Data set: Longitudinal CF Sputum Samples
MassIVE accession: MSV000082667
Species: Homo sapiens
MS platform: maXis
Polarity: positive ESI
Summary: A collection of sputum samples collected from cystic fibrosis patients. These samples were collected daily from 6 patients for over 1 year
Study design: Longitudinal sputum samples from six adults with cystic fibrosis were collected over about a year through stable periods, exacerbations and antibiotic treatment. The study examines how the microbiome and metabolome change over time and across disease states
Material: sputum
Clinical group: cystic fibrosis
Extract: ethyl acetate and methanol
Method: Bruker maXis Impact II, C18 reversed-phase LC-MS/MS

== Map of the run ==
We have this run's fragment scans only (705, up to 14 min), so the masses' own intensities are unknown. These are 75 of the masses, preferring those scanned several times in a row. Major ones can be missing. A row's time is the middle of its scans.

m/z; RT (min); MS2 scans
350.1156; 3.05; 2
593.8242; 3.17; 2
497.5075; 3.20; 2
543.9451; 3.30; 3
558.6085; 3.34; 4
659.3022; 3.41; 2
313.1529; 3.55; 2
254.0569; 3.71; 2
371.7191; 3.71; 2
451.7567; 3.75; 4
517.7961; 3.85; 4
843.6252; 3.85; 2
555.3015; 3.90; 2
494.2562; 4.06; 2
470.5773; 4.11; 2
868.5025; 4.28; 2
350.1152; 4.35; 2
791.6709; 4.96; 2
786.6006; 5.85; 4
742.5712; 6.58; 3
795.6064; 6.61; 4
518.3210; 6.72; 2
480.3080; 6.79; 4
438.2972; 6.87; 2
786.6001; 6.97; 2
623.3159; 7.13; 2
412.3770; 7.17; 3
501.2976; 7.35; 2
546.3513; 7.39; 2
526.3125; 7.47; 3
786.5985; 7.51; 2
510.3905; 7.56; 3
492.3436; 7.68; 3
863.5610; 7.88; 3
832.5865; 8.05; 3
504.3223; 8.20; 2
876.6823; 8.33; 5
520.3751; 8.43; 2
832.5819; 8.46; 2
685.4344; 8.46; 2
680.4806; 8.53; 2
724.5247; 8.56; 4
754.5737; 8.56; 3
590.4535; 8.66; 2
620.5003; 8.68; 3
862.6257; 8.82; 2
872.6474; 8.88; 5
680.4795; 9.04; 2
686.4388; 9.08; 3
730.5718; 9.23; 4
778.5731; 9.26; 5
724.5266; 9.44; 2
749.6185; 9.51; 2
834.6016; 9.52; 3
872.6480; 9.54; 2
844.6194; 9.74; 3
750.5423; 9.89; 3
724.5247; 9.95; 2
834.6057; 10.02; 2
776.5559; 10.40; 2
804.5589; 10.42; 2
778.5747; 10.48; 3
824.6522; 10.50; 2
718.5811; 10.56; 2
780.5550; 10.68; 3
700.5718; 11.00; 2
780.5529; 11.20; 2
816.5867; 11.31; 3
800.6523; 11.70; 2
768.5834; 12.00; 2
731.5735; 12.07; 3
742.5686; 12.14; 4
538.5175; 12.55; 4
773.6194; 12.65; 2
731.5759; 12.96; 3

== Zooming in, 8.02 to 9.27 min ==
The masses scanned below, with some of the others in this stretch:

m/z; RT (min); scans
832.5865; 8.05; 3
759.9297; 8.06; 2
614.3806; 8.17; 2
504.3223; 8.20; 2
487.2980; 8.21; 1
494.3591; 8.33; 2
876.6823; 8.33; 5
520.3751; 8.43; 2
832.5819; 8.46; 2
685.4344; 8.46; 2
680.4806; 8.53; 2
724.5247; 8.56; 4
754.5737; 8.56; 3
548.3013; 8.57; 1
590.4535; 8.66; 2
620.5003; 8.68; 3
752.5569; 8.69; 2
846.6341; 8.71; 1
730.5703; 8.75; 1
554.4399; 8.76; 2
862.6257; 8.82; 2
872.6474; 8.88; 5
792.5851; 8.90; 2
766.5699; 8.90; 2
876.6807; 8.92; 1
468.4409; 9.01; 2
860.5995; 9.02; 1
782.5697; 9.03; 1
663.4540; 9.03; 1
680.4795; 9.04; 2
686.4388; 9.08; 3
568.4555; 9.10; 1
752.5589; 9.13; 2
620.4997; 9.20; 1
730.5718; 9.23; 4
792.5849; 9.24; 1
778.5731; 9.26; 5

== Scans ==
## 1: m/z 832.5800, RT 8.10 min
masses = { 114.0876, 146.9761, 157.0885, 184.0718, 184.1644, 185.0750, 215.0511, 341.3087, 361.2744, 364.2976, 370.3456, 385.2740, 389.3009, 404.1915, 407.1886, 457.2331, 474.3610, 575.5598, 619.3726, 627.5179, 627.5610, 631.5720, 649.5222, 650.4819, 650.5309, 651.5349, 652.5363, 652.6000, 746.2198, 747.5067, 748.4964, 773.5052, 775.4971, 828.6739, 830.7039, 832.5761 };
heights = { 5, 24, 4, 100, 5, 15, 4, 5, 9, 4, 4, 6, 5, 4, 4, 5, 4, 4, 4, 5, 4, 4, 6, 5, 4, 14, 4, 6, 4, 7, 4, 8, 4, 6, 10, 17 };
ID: Ion C48H83NO8P+, likely [M+H]+ of C48H82NO8P; structure open. (p = 0.75).
Peaks: 832.5761 = C48H83NO8P+ precursor; 773.5052 = C45H74O8P+ (loss of C3H9N); 747.5067 = C47H72O5P+; 652.6000 = C44H78NO2+; 649.5222 = C43H69O4+; 389.3009 = C25H41O3+; 385.2740 = C25H37O3+; 370.3456 = C26H44N+; 361.2744 = C23H37O3+

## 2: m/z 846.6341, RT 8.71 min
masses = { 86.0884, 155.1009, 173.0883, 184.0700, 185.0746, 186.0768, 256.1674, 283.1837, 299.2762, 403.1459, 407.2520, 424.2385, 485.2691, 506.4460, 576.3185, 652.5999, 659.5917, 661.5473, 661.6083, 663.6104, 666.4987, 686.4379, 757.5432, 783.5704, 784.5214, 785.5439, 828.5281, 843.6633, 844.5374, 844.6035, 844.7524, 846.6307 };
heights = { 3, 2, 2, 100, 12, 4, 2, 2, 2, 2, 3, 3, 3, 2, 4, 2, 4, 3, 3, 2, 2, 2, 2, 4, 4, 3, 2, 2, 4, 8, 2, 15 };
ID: Tentative composition C50H89NO7P+.

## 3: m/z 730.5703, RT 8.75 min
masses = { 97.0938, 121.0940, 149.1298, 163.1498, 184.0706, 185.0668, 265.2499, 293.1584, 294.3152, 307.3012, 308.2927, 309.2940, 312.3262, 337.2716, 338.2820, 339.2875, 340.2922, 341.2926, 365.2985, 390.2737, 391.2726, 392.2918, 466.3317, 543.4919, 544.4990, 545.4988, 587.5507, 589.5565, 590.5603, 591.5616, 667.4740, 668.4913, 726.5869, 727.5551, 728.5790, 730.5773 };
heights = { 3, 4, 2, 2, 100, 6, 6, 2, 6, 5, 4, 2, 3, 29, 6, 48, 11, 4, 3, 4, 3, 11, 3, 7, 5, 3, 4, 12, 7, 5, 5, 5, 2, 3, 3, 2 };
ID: Composition C41H81NO7P+; not identified further.

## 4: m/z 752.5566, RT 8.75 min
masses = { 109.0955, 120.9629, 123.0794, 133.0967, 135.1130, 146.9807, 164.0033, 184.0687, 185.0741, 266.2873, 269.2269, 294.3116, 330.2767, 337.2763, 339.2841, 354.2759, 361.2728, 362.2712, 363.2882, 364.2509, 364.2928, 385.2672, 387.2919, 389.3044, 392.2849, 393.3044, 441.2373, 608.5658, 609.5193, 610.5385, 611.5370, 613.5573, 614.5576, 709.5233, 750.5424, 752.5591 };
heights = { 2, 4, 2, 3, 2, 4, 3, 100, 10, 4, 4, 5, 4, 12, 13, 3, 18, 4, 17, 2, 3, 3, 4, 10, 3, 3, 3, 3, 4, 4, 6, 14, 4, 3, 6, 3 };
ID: Composition C41H80NNaO7P+; not identified further. (p = 0.97). Class: Glycerophospholipids. Another ion of the same compound would help confirm this.
Peaks: 752.5591 = C41H80NNaO7P+ precursor; 611.5370 = C39H72NaO3+; 339.2841 = C19H40NaO3+

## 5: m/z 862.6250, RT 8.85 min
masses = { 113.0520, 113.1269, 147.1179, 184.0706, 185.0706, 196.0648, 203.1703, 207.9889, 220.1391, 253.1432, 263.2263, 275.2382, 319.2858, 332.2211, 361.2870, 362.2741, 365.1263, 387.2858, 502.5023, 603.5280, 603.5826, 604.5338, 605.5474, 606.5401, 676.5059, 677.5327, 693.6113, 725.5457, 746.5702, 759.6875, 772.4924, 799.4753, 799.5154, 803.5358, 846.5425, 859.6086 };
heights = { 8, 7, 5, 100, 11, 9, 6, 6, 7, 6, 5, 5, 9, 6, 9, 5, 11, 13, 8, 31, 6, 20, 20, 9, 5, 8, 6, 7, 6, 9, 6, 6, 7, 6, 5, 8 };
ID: Tentative composition C50H89NO8P+. A better scan would help confirm this. (p = 0.79).
Peaks: 676.5059 = C40H71NO5P+; 605.5474 = C39H73O4+; 387.2858 = C25H39O3+; 365.1263 = C22H22O3P+; 332.2211 = C20H30NO3+; 275.2382 = C19H31O+; 253.1432 = C14H21O4+; 147.1179 = C11H15+

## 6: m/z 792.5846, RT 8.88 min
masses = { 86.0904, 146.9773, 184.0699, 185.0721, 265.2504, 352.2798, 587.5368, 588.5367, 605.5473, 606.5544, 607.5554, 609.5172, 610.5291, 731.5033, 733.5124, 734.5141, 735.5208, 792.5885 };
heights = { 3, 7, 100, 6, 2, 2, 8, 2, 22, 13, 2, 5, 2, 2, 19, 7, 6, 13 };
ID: Precursor ion composition C44H84NNaO7P+; no structure assigned.
Peaks: 792.5885 = C44H84NNaO7P+ precursor; 733.5124 = C41H75NaO7P+ (loss of C3H9N)

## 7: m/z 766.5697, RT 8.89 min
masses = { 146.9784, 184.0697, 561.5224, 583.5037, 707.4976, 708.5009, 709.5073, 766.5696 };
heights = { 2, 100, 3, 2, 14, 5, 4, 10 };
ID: Composition C44H81NO7P+; not identified further.

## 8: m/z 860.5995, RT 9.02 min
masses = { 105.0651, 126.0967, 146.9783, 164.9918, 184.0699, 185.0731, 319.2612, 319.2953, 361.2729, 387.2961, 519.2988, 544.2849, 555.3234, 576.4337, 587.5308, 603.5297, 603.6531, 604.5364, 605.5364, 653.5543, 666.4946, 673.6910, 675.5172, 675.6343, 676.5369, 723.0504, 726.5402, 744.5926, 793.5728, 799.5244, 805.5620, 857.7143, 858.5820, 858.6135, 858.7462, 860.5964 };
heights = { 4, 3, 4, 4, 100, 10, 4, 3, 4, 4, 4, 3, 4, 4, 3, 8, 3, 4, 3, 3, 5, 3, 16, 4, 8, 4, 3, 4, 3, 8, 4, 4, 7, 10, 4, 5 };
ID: Tentative composition C46H87NO11P+.

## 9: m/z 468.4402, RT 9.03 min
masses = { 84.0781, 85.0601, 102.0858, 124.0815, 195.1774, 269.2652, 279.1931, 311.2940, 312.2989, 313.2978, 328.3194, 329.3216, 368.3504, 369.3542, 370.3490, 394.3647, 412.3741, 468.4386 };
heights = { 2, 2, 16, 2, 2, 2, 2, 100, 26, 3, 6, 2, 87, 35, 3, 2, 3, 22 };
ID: [M+H]+ of C29H57NO3; a weak lead is CCCCCCCCCCCCCCCCCC(=O)OCCN1C(C)(C)CC(O)CC1(C)C or something close to it. (p = 0.61). Class: Fatty Acyls.
Peaks: 468.4386 = C29H58NO3+ precursor; 368.3504 = C23H46NO2+; 328.3194 = C20H42NO2+; 311.2940 = C20H39O2+

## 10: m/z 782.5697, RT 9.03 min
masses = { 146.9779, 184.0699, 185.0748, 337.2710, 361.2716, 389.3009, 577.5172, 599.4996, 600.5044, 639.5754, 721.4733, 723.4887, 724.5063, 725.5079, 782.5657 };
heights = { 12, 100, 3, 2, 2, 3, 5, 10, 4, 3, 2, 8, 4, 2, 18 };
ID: Composition C42H82NNaO8P+; not identified further. (p = 0.97). Class: Glycerophospholipids.
Peaks: 782.5657 = C42H82NNaO8P+ precursor; 723.4887 = C39H73NaO8P+ (loss of C3H9N)

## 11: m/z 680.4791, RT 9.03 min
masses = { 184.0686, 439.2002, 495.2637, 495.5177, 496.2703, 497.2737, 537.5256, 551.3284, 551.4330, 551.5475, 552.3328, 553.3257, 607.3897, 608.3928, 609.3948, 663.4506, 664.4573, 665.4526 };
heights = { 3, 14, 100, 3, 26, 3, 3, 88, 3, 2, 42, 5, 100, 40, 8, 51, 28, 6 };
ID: [M+NH4]+ of C42H63O4P; probably Tris(2,4-di-tert-butylphenyl)phosphate, CC(C)(C)c1ccc(OP(=O)(Oc2ccc(C(C)(C)C)cc2C(C)(C)C)Oc2ccc(C(C)(C)C)cc2C(C)(C)C)c(C(C)(C)C)c1 or a near isomer. (p = 0.86). Class: Organic phosphoric acids and derivatives.
Possible structures for C42H63O4P [M+NH4]+ (probability): Tris(2,4-di-tert-butylphenyl)phosphate, CC(C)(C)c1ccc(OP(=O)(Oc2ccc(C(C)(C)C)cc2C(C)(C)C)Oc2ccc(C(C)(C)C)cc2C(C)(C)C)c(C(C)(C)C)c1 0.40; other 0.60
Peaks: 663.4506 = C42H64O4P+ (loss of NH3); 607.3897 = C38H56O4P+ (loss of C4H11N); 551.3284 = C34H48O4P+; 495.2637 = C30H40O4P+; 439.2002 = C26H32O4P+

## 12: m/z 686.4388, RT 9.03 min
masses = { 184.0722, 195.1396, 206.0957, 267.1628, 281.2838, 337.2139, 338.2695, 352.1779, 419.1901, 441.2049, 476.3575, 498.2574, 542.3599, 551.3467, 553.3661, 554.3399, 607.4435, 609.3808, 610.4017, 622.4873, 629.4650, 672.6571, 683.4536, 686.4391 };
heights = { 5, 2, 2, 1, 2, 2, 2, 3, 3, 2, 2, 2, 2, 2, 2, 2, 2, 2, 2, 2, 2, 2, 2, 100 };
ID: Tentatively the lipid LPS 30:4 (C36H64NO9P, [M+H]+). (p = 0.51).
Peaks: 686.4391 = C36H65NO9P+ precursor; 610.4017 = C30H61NO9P+ (loss of C6H4); 553.3661 = C31H54O6P+; 551.3467 = C31H52O6P+; 542.3599 = C29H53NO6P+; 498.2574 = C25H41NO7P+; 441.2049 = C22H34O7P+; 338.2695 = C20H36NO3+; 281.2838 = C19H37O+; 206.0957 = C15H12N+

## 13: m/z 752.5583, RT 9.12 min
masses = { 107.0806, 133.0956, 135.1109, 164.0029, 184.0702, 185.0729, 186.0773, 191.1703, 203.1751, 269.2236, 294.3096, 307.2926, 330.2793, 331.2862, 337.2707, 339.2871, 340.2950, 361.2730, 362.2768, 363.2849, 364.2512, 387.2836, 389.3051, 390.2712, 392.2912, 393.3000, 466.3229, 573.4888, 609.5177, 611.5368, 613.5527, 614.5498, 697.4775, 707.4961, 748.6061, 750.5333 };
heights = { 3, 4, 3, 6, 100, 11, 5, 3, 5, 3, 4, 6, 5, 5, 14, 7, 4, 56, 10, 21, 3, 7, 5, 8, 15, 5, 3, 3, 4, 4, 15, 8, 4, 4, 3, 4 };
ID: Composition C41H80NNaO7P+; not identified further. (p = 0.91). Class: Glycerophospholipids. Another ion of the same compound would help confirm this.
Peaks: 613.5527 = C39H74NaO3+; 611.5368 = C39H72NaO3+; 390.2712 = C18H42NNaO4P+; 363.2849 = C21H40NaO3+; 340.2950 = C22H39NNa+; 330.2793 = C22H36NO+

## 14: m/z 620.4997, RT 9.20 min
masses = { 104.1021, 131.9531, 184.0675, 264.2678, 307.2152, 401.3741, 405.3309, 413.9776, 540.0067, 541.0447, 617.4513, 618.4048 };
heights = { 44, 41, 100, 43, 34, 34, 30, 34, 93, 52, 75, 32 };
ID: Tentative composition C34H71NO6P+. Some main peaks are unassigned, so the spectrum may be mixed.

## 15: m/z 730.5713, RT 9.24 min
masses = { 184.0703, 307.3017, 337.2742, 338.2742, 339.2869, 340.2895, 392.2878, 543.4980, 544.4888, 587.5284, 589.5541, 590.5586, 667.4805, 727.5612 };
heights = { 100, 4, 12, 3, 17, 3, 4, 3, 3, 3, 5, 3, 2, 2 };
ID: Composition C41H81NO7P+; not identified further.

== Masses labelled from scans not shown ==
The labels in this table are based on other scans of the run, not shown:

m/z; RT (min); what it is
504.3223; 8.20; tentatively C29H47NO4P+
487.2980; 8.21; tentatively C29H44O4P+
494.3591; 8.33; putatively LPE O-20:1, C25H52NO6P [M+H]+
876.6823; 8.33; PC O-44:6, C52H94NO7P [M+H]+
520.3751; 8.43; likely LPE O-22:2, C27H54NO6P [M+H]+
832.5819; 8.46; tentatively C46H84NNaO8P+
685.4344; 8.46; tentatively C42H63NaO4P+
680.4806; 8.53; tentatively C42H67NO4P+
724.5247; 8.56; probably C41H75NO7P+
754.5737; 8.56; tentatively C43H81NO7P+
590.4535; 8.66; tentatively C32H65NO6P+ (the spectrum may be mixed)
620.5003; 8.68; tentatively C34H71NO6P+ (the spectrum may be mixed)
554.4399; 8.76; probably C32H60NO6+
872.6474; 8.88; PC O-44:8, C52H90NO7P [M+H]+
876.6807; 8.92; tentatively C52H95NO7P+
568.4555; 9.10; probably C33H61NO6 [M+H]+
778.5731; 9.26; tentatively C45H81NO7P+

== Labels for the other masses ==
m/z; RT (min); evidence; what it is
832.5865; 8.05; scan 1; probably C48H82NO8P [M+H]+
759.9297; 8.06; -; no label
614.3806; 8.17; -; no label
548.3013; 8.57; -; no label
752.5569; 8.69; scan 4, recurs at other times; probably C41H80NNaO7P+ (perhaps background, or a peak's tail)
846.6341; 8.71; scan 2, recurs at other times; tentatively C50H89NO7P+ (perhaps background, or a peak's tail)
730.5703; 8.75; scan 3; probably C41H81NO7P+
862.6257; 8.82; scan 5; tentatively C50H89NO8P+
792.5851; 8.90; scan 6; C44H84NNaO7P+
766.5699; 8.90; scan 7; probably C44H81NO7P+
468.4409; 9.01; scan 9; tentatively CCCCCCCCCCCCCCCCCC(=O)OCCN1C(C)(C)CC(O)CC1(C)C or an isomer, C29H57NO3 [M+H]+, usually a lab contaminant
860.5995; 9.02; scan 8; tentatively C46H87NO11P+
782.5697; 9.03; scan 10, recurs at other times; C42H82NNaO8P+ (perhaps background, or a peak's tail)
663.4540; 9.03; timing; probably [M+H]+ of the molecule that gives 680.4795 (likely Tris(2,4-di-tert-butylphenyl)phosphate or an isomer), usually a lab contaminant
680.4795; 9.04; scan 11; likely Tris(2,4-di-tert-butylphenyl)phosphate or an isomer, C42H63O4P [M+NH4]+, usually a lab contaminant
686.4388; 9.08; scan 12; tentatively LPS 30:4, C36H64NO9P [M+H]+
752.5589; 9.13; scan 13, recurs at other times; probably C41H80NNaO7P+ (perhaps background, or a peak's tail)
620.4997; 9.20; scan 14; tentatively C34H71NO6P+ (the spectrum may be mixed)
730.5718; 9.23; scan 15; probably C41H81NO7P+
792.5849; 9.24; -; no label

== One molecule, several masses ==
- At 9.04 min, 2 masses probably come from one molecule, likely Tris(2,4-di-tert-butylphenyl)phosphate or an isomer (C42H63O4P), usually a lab contaminant: 680.4795 [M+NH4]+ and 663.4540 [M+H]+.